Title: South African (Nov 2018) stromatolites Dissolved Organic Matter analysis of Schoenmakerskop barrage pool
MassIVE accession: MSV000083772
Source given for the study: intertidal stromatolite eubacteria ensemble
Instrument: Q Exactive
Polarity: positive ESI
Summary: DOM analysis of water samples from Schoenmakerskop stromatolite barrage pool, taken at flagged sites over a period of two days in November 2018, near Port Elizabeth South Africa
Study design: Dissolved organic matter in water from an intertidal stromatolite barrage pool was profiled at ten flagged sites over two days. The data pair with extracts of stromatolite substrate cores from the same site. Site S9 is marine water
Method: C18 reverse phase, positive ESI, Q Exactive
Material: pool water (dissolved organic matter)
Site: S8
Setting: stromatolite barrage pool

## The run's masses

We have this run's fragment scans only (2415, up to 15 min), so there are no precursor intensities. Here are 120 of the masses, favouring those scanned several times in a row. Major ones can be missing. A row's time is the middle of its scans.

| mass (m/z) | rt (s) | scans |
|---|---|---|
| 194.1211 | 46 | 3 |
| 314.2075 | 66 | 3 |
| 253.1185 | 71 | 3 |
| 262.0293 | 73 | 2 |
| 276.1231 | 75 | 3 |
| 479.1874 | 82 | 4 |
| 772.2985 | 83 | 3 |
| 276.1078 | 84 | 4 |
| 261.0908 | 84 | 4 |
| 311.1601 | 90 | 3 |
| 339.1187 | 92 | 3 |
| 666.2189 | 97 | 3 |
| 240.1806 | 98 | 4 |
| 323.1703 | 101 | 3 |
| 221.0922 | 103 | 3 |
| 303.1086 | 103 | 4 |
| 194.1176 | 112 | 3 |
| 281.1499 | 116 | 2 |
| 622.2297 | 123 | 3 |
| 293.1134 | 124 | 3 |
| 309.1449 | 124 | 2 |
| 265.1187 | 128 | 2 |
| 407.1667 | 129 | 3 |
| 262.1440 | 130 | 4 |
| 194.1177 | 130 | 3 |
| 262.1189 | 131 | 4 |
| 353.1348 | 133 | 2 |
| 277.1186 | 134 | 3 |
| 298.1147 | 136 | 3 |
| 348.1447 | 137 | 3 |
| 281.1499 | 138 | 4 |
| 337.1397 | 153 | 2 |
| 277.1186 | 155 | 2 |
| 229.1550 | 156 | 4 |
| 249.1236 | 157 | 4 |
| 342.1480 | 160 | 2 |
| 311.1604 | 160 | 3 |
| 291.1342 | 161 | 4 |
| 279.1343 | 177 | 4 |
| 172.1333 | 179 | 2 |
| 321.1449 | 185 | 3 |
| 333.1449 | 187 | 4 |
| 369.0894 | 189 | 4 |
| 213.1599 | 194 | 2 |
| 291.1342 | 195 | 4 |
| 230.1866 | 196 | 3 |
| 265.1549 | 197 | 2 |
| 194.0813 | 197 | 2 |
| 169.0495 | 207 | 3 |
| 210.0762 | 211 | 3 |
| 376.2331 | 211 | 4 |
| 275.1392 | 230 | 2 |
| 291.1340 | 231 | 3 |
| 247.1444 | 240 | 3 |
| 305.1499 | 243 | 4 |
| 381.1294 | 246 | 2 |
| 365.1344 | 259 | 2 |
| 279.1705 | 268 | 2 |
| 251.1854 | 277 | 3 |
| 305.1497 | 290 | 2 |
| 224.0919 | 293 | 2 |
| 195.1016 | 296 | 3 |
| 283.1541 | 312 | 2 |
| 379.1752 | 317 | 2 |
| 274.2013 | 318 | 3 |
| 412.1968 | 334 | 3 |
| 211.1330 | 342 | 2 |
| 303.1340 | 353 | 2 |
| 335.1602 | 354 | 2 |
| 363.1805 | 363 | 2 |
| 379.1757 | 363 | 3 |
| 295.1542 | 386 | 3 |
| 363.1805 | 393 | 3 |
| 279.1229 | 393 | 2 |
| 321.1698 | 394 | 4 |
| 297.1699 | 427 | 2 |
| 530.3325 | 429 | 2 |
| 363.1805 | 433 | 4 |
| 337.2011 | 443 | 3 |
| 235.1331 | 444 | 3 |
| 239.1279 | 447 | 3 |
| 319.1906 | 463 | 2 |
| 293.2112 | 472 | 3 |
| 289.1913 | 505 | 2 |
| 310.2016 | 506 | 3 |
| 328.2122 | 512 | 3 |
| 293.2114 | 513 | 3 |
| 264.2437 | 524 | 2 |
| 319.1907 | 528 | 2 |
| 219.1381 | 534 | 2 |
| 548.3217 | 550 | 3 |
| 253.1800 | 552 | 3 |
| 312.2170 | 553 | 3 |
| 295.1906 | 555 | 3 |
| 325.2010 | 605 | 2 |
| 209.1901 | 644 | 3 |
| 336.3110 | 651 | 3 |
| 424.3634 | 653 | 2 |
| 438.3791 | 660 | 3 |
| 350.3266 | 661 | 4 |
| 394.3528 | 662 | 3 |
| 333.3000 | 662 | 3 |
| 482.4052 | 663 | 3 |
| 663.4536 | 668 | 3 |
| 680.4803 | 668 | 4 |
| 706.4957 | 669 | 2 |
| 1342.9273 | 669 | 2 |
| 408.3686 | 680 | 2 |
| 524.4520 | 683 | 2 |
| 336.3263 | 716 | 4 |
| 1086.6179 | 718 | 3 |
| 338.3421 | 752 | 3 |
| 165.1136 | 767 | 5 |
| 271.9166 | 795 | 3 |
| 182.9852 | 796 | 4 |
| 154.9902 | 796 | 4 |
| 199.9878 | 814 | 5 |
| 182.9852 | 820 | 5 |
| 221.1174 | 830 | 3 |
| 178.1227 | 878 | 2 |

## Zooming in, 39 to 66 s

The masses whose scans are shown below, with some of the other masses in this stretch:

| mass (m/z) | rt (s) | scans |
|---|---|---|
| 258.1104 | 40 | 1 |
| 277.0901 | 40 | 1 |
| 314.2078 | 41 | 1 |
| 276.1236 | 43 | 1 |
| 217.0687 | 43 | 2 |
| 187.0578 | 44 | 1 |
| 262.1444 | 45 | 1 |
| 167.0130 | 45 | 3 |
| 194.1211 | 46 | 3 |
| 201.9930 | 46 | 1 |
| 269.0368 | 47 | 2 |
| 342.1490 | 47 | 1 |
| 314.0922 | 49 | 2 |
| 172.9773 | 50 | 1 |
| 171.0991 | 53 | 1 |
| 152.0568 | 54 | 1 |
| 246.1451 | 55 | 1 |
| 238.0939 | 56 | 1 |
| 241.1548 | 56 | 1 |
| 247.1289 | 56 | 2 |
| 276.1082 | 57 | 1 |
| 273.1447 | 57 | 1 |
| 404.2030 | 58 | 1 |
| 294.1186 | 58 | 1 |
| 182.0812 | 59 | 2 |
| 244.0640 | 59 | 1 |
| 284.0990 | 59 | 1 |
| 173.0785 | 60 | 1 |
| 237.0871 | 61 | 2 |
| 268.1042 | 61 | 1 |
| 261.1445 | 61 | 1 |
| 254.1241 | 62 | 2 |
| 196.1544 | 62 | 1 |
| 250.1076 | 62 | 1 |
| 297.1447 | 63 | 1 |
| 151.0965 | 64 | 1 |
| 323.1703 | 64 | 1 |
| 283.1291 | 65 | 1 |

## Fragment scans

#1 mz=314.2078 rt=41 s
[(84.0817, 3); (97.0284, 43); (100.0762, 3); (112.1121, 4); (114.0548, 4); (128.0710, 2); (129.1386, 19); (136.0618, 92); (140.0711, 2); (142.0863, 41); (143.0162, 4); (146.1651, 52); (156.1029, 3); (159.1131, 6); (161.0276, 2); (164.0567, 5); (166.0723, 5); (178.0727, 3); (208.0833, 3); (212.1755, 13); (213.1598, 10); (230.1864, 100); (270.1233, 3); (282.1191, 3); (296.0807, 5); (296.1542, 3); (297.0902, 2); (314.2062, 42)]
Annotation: Small ions: 159.1131 C7H15N2O2+, 146.1651 C7H20N3+, 142.0863 C7H12NO2+, 136.0618 C5H6N5+, 129.1386 C7H17N2+, 97.0284 C5H5O2+. Possible markers: 136.0618 (protonated adenine). No confident formula. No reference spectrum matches.

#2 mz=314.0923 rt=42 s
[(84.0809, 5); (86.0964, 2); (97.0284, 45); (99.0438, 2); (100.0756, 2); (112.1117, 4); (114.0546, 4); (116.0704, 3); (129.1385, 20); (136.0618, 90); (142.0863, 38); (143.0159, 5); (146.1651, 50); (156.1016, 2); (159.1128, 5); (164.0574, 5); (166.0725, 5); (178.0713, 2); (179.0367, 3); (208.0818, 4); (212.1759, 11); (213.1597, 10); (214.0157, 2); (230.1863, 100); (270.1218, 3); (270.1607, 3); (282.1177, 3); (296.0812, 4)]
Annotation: Best ion formula, uncertain: C11H16N5O4S+. A better scan would help confirm this.

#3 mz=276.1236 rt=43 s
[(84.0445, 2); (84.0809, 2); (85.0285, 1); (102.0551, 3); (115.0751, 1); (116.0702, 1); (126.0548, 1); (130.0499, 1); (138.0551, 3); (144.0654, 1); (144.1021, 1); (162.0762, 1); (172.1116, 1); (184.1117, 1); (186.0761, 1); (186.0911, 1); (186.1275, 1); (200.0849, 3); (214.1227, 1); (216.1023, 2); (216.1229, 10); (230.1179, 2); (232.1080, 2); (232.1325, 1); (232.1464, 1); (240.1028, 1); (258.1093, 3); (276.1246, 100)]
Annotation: Ion C15H18NO4+; neutral C15H17NO4, RDBE 8; structure open.
Annotated peaks:
  276.1246 C15H18NO4+ (precursor)
  240.1028 C15H14NO2+ loss of 2 H2O
  232.1325 C14H18NO2+ loss of CO2
  230.1179 C14H16NO2+ loss of CH2O2
  216.1023 C13H14NO2+ loss of C2H4O2
  214.1227 C14H16NO+ loss of CH2O3
  186.1275 C13H16N+ loss of C2H2O4
  186.0911 C12H12NO+ loss of C3H6O3
  186.0761 C8H12NO4+ loss of C7H6
  184.1117 C13H14N+ loss of C2H4O4
  172.1116 C12H14N+
  162.0762 C6H12NO4+
  144.1021 C7H14NO2+
  144.0654 C6H10NO3+
  138.0551 C7H8NO2+
  130.0499 C5H8NO3+
  126.0548 C6H8NO2+
  116.0702 C5H10NO2+
  115.0751 C6H11O2+
  102.0551 C4H8NO2+
  85.0285 C4H5O2+
  84.0809 C5H10N+
  84.0445 C4H6NO+

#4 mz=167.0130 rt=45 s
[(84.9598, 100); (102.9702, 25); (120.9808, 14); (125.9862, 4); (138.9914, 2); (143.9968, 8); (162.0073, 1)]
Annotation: Reads as inorganic or metal-containing ion.

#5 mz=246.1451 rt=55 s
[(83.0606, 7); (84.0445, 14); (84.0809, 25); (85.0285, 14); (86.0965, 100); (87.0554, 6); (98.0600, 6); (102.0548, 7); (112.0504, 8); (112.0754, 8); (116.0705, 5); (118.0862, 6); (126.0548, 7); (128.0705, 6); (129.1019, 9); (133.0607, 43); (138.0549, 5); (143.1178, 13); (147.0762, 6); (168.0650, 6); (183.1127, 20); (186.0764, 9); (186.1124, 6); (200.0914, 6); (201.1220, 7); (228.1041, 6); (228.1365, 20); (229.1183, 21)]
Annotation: Likely formula C10H19N3O4 ([M+H]+, ion C10H20N3O4+).
Annotated peaks:
  229.1183 C10H17N2O4+ loss of NH3
  200.0914 C9H14NO4+ loss of CH6N2
  186.1124 C9H16NO3+ loss of CH4N2O
  186.0764 C8H12NO4+ loss of C2H8N2
  183.1127 C9H15N2O2+ loss of CH5NO2
  168.0650 C8H10NO3+
  147.0762 C5H11N2O3+ loss of C5H9NO
  143.1178 C7H15N2O+
  138.0549 C7H8NO2+
  133.0607 C4H9N2O3+
  129.1019 C6H13N2O+
  128.0705 C6H10NO2+
  126.0548 C6H8NO2+
  118.0862 C5H12NO2+
  116.0705 C5H10NO2+
  112.0754 C6H10NO+
  112.0504 C4H6N3O+
  102.0548 C4H8NO2+
  98.0600 C5H8NO+
  87.0554 C3H7N2O+
  86.0965 C5H12N+
  85.0285 C4H5O2+
  84.0809 C5H10N+
  84.0445 C4H6NO+
  83.0606 C4H7N2+

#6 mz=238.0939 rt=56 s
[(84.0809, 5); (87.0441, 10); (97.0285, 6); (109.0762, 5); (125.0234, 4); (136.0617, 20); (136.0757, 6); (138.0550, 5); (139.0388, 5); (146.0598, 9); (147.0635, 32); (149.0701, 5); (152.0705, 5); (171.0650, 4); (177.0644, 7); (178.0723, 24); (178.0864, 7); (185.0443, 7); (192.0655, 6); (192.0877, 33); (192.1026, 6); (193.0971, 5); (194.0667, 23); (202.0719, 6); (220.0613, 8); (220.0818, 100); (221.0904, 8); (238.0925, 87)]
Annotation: Precursor loses CH2O2 to 192.0877, C2H4O2 to 178.0723. Small ions: 136.0757 C8H10NO+, 136.0617 C5H6N5+, 87.0441 C4H7O2+. Possible markers: 136.0617 (protonated adenine). No confident formula. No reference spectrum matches.

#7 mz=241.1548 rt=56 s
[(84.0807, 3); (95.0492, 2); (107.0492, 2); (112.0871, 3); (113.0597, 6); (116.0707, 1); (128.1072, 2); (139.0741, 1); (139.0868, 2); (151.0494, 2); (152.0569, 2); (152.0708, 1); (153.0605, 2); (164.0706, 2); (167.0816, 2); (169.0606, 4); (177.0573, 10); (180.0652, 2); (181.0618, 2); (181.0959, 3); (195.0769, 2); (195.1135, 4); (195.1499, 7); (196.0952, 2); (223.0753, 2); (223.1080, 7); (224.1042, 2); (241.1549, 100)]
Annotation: Best ion formula, uncertain: C12H21N2O3+. This spectrum alone may not be enough to confirm it.
Annotated peaks:
  241.1549 C12H21N2O3+ (precursor)
  195.1499 C11H19N2O+ loss of CH2O2
  195.1135 C10H15N2O2+ loss of C2H6O
  169.0606 C7H9N2O3+ loss of C5H12
  167.0816 C8H11N2O2+ loss of C4H10O
  164.0706 C9H10NO2+
  152.0708 C8H10NO2+ loss of C4H11NO
  139.0868 C7H11N2O+
  128.1072 C7H14NO+
  116.0707 C5H10NO2+
  113.0597 C6H9O2+
  107.0492 C7H7O+
  95.0492 C6H7O+
  84.0807 C5H10N+

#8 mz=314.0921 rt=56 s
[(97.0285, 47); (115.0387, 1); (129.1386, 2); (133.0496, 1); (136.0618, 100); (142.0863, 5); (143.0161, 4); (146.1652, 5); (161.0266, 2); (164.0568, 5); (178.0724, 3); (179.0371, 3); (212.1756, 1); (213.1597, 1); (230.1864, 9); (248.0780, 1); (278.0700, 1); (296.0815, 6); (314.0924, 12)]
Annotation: C11H15N5O4S, [M+H]+: 5'-Deoxy-5'-(methylsulfinyl)adenosine or an isomer (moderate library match). CS(=O)CC1OC(n2cnc3c(N)ncnc32)C(O)C1O.
Annotated peaks:
  314.0924 C11H16N5O4S+ (precursor)
  178.0724 C7H8N5O+
  164.0568 C6H6N5O+
  143.0161 C6H7O2S+
  136.0618 C5H6N5+
  97.0285 C5H5O2+

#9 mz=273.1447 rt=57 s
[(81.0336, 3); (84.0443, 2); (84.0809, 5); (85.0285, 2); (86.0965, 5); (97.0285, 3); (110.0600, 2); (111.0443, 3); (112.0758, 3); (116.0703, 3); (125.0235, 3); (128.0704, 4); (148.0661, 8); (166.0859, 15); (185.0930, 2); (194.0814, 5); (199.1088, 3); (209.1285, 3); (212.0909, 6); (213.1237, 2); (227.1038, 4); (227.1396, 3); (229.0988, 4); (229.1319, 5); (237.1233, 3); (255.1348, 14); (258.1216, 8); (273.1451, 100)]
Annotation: The ion is C12H21N2O5+.
Annotated peaks:
  273.1451 C12H21N2O5+ (precursor)
  258.1216 C11H18N2O5+•
  255.1348 C12H19N2O4+ loss of H2O
  237.1233 C12H17N2O3+ loss of 2 H2O
  227.1396 C11H19N2O3+ loss of CH2O2
  213.1237 C10H17N2O3+ loss of C2H4O2
  212.0909 C10H14NO4+ loss of C2H7NO
  209.1285 C11H17N2O2+ loss of CH2O2 + H2O
  194.0814 C10H12NO3+
  185.0930 C8H13N2O3+ loss of C4H8O2
  166.0859 C9H12NO2+
  128.0704 C6H10NO2+
  125.0235 C6H5O3+
  116.0703 C5H10NO2+
  112.0758 C6H10NO+
  111.0443 C6H7O2+
  110.0600 C6H8NO+
  97.0285 C5H5O2+
  86.0965 C5H12N+
  85.0285 C4H5O2+
  84.0809 C5H10N+
  84.0443 C4H6NO+
  81.0336 C5H5O+

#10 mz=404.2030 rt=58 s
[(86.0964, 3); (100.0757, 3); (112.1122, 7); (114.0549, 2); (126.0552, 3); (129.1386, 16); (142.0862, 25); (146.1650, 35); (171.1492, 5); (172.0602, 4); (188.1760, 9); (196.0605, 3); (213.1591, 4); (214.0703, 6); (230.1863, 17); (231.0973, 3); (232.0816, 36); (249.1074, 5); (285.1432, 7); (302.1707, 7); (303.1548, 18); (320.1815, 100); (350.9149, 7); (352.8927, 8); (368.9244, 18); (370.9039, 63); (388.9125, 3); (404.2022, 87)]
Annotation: Small ions: 171.1492 C9H19N2O+, 146.1650 C7H20N3+, 142.0862 C7H12NO2+, 129.1386 C7H17N2+, 112.1122 C7H14N+. No confident formula. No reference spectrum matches.

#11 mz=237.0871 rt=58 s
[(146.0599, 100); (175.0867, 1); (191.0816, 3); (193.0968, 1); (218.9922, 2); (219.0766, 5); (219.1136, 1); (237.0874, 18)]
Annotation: The ion is C11H13N2O4+.
Annotated peaks:
  237.0874 C11H13N2O4+ (precursor)
  219.0766 C11H11N2O3+ loss of H2O
  146.0599 C9H8NO+ loss of C2H5NO3
Structure candidates for C11H12N2O4 [M+H]+, most likely first:
  3-(3-hydroxy-2-oxo-2,3-dihydro-1H-indol-3-yl)-alanine, NC(CC1(O)C(=O)Nc2ccccc21)C(=O)O: 0.34
  O=C(O)C(Cc1c[nH]c2ccc(O)cc12)NO: 0.06
  Formylkynurenine, NC(CC(=O)c1ccccc1NC=O)C(=O)O: 0.04
  other: 0.56

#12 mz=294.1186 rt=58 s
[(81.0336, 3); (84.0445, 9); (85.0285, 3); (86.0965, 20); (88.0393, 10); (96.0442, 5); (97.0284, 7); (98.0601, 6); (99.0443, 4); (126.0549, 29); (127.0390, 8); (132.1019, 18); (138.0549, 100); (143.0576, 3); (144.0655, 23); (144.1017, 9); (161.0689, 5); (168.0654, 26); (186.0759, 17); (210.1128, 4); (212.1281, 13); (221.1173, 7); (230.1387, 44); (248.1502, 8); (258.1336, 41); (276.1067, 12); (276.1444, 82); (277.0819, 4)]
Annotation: [M+H]+ of C11H19NO8; best candidate, uncertain: N-Acetylmuramic Acid, CC(=O)NC1C(O)OC(CO)C(O)C1OC(C)C(=O)O.
Annotated peaks:
  186.0759 C8H12NO4+
  168.0654 C8H10NO3+
  144.1017 C7H14NO2+
  144.0655 C6H10NO3+
  138.0549 C7H8NO2+
  132.1019 C6H14NO2+
  127.0390 C6H7O3+
  126.0549 C6H8NO2+
  99.0443 C5H7O2+
  98.0601 C5H8NO+
  97.0284 C5H5O2+
  96.0442 C5H6NO+
  88.0393 C3H6NO2+
  86.0965 C5H12N+
  84.0445 C4H6NO+
Structure candidates for C11H19NO8 [M+H]+, most likely first:
  N-Acetylmuramic Acid, CC(=O)NC1C(O)OC(CO)C(O)C1OC(C)C(=O)O: 0.67
  other: 0.33

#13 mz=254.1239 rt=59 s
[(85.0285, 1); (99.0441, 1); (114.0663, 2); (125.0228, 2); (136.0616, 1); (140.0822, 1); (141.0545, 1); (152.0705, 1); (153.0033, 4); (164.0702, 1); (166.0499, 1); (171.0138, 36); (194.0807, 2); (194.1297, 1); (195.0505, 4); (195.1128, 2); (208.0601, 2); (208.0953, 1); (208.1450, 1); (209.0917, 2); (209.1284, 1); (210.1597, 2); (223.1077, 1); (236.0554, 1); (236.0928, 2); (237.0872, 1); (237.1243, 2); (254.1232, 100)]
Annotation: Precursor loses C3H9N to 195.0505. Small ions: 114.0663 C4H8N3O+. No confident formula. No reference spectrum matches.

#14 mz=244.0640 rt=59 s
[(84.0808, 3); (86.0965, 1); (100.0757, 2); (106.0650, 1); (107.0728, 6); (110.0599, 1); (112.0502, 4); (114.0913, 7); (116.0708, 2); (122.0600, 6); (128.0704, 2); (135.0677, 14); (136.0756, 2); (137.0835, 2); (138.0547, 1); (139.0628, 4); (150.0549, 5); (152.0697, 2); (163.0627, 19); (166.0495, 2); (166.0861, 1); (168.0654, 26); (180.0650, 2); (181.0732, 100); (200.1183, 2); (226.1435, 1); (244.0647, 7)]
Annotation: Formula candidates: C10H14NO4S+, score 0.84. The first would be C10H13NO4S as [M+H]+. If C10H14NO4S+: assigned ions: 168.0654 C8H10NO3+, 150.0549 C8H8NO2+, 122.0600 C7H8NO+, 114.0913 C6H12NO+. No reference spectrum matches.

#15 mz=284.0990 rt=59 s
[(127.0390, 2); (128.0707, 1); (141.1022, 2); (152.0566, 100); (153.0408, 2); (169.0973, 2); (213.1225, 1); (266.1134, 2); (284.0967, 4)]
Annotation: Tentatively Guanosine, Nc1nc2c(ncn2C2OC(CO)C(O)C2O)c(=O)[nH]1 or a related isomer (C10H13N5O5, [M+H]+). Likely class: Purine nucleosides.
Annotated peaks:
  284.0967 C10H14N5O5+ (precursor)
  152.0566 C5H6N5O+
Structure candidates for C10H13N5O5 [M+H]+, most likely first:
  Guanosine, Nc1nc2c(ncn2C2OC(CO)C(O)C2O)c(=O)[nH]1: 0.18
  other: 0.82

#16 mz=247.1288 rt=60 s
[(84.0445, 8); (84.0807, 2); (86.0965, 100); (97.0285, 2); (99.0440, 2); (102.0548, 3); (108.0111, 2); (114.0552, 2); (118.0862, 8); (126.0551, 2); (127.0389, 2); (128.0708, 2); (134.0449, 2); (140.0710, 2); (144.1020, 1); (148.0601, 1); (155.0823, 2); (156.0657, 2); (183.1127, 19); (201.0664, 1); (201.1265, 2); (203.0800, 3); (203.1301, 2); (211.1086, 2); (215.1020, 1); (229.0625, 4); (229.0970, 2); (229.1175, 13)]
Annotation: Likely formula C10H18N2O5 ([M+H]+, ion C10H19N2O5+).
Annotated peaks:
  229.1175 C10H17N2O4+ loss of H2O
  183.1127 C9H15N2O2+ loss of CH2O2 + H2O
  118.0862 C5H12NO2+
  86.0965 C5H12N+
  84.0445 C4H6NO+
Structure candidates for C10H18N2O5 [M+H]+, most likely first:
  Leu-Asp, CC(C)CC(N)C(=O)NC(CC(=O)O)C(=O)O: 0.06
  Ile-Asp, CCC(C)C(N)C(=O)NC(CC(=O)O)C(=O)O: 0.05
  other: 0.89

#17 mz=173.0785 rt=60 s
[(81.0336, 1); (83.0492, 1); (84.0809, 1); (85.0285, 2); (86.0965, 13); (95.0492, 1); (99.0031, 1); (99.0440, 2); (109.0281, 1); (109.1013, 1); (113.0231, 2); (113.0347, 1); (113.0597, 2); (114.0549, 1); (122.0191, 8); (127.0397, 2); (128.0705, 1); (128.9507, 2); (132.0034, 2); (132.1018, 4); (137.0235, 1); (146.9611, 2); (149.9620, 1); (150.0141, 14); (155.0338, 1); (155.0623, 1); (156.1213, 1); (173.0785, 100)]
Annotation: Small ions: 128.0705 C6H10NO2+, 114.0549 C5H8NO2+, 113.0347 C4H5N2O2+, 113.0231 C5H5O3+, 99.0440 C5H7O2+. No confident formula. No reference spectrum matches.

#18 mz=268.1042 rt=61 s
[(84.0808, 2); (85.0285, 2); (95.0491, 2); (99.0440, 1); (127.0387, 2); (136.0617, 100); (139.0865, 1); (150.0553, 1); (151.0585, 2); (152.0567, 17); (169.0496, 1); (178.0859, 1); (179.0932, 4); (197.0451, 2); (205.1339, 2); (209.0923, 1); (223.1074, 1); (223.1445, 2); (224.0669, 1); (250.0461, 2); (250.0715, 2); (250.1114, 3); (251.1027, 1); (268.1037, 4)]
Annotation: Likely Adenosine, Nc1ncnc2c1ncn2C1OC(CO)C(O)C1O (C10H13N5O4, [M+H]+).
Annotated peaks:
  268.1037 C10H14N5O4+ (precursor)
  152.0567 C5H6N5O+
  136.0617 C5H6N5+ protonated adenine
Structure candidates for C10H13N5O4 [M+H]+, most likely first:
  Adenosine, Nc1ncnc2c1ncn2C1OC(CO)C(O)C1O: 0.70
  other: 0.30

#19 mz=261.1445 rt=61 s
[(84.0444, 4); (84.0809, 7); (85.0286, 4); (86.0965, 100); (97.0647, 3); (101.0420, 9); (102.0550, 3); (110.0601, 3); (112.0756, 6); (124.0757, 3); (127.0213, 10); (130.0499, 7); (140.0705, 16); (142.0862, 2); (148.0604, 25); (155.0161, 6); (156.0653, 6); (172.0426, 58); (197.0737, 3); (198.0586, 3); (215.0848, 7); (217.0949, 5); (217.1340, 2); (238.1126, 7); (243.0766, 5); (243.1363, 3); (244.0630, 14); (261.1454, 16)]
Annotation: Tentatively Isoleucylglutamate, CCC(C)C(N)C(=O)NC(CCC(=O)O)C(=O)O or a related isomer (C11H20N2O5, [M+H]+). Likely class: Carboxylic acids and derivatives.
Annotated peaks:
  261.1454 C11H21N2O5+ (precursor)
  156.0653 C7H10NO3+
  148.0604 C5H10NO4+
  140.0705 C7H10NO2+
  130.0499 C5H8NO3+
  112.0756 C6H10NO+
  86.0965 C5H12N+
  84.0809 C5H10N+

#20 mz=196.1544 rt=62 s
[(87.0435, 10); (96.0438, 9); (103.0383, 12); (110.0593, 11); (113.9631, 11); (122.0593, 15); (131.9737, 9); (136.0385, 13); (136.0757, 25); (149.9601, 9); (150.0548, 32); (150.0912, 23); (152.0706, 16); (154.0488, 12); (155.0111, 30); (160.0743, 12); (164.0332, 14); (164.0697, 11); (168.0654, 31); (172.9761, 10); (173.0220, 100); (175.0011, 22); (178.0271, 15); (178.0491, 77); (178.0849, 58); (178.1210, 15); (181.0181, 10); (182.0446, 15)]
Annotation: Best ion formula, uncertain: C8H22NO4+. A better scan would help confirm this.

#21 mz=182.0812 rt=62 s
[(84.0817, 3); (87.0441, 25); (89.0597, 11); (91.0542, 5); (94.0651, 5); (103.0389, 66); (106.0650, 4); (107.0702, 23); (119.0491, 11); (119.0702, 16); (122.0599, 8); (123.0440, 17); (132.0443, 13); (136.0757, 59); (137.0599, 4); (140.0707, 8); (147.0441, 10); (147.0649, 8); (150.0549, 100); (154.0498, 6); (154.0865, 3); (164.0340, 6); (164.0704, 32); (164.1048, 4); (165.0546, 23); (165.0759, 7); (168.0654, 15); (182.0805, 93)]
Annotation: Likely formula C9H11NO3 ([M+H]+, ion C9H12NO3+).
Annotated peaks:
  182.0805 C9H12NO3+ (precursor)
  168.0654 C8H10NO3+ loss of CH2
  165.0546 C9H9O3+ loss of NH3
  164.0704 C9H10NO2+ loss of H2O
  154.0498 C7H8NO3+ loss of C2H4
  150.0549 C8H8NO2+ loss of CH4O
  147.0441 C9H7O2+ loss of H2O + NH3
  140.0707 C7H10NO2+ loss of C2H2O
  136.0757 C8H10NO+ loss of CH2O2
  132.0443 C8H6NO+
  123.0440 C7H7O2+ loss of C2H5NO
  122.0599 C7H8NO+ loss of C2H4O2
  119.0491 C8H7O+ loss of CH5NO2
  106.0650 C7H8N+ loss of C2H4O3
  103.0389 C4H7O3+ loss of C5H5N
  94.0651 C6H8N+ loss of C3H4O3
  91.0542 C7H7+ loss of C2H5NO3
  89.0597 C4H9O2+ loss of C5H3NO
  87.0441 C4H7O2+ loss of C5H5NO

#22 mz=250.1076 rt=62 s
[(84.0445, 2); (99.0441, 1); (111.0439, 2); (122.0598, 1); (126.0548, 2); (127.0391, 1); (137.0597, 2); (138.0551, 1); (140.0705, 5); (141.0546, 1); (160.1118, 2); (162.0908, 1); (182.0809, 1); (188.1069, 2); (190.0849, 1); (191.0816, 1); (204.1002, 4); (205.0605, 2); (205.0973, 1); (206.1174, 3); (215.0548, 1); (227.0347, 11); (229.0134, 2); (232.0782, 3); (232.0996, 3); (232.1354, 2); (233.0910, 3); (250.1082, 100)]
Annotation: The ion is C13H16NO4+. A better scan would help confirm this.

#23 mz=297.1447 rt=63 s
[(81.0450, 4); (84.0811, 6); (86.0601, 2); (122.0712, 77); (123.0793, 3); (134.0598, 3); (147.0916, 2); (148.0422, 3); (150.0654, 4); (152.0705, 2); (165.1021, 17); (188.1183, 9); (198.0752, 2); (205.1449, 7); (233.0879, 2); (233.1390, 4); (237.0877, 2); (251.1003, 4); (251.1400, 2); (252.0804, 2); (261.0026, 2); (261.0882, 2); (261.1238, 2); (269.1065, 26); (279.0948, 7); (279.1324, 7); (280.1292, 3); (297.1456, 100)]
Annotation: Best ion formula, uncertain: C15H17N6O+.
Annotated peaks:
  297.1456 C15H17N6O+ (precursor)
  188.1183 C11H14N3+
  165.1021 C9H13N2O+
  150.0654 C7H8N3O+
  122.0712 C6H8N3+
  84.0811 C5H10N+
  81.0450 C4H5N2+

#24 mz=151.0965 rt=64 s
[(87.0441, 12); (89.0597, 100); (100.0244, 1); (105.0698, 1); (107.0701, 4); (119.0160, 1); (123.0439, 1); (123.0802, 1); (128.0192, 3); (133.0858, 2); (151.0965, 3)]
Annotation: Likely Triethylene glycol, OCCOCCOCCO (C6H14O4, [M+H]+).
Annotated peaks:
  151.0965 C6H15O4+ (precursor)
  89.0597 C4H9O2+ from *CCOCCO
  87.0441 C4H7O2+
Structure candidates for C6H14O4 [M+H]+, most likely first:
  Triethylene glycol, OCCOCCOCCO: 0.78
  other: 0.22

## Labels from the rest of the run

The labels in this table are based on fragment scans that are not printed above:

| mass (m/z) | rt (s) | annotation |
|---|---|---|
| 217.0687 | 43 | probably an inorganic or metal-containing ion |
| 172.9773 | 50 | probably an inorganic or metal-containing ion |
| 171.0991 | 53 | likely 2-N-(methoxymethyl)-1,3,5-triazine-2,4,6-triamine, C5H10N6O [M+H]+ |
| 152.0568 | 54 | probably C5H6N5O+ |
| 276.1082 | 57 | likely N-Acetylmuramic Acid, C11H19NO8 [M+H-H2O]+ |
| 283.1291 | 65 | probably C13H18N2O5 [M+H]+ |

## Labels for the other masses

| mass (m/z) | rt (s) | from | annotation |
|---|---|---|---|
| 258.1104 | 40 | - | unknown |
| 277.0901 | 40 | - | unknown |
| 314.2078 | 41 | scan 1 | unknown |
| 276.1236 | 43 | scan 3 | C15H18NO4+ |
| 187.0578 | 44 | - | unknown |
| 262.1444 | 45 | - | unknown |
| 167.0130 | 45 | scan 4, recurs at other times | probably an inorganic or metal-containing ion (perhaps background, or a peak's tail) |
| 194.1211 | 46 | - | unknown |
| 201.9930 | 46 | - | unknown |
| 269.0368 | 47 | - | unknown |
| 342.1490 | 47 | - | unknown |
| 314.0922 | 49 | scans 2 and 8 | tentatively 5'-Deoxy-5'-(methylsulfinyl)adenosine or an isomer, C11H15N5O4S [M+H]+ |
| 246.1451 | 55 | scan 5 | probably C10H19N3O4 [M+H]+ |
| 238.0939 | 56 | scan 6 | unknown |
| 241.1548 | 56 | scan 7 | tentatively C12H21N2O3+ |
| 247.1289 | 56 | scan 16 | probably C10H18N2O5 [M+H]+ |
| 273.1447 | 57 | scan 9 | C12H21N2O5+ |
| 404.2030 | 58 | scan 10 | unknown |
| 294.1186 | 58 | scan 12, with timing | probably [M+H]+ of the molecule that gives 276.1082 (likely N-Acetylmuramic Acid) |
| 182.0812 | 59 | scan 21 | probably C9H11NO3 [M+H]+ |
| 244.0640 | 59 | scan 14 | unknown |
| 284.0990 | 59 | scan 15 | tentatively Guanosine or an isomer, C10H13N5O5 [M+H]+ |
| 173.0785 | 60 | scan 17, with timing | probably [M+Na]+ of the molecule that gives 151.0965 (likely Triethylene glycol), usually a lab contaminant |
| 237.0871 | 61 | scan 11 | C11H13N2O4+ |
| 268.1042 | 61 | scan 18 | likely Adenosine, C10H13N5O4 [M+H]+ |
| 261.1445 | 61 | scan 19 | tentatively Isoleucylglutamate or an isomer, C11H20N2O5 [M+H]+ |
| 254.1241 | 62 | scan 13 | unknown |
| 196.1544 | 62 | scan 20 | tentatively C8H22NO4+ |
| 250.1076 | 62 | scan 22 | probably C13H16NO4+ |
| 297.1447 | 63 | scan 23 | tentatively C15H17N6O+ |
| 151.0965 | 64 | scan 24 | likely Triethylene glycol, C6H14O4 [M+H]+, usually a lab contaminant |
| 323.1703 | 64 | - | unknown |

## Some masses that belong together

- At 57 s, 2 masses probably come from one molecule, likely N-Acetylmuramic Acid (C11H19NO8): 276.1082 [M+H-H2O]+ and 294.1186 [M+H]+.
- At 64 s, 2 masses probably come from one molecule, likely Triethylene glycol (C6H14O4), usually a lab contaminant: 151.0965 [M+H]+ and 173.0785 [M+Na]+.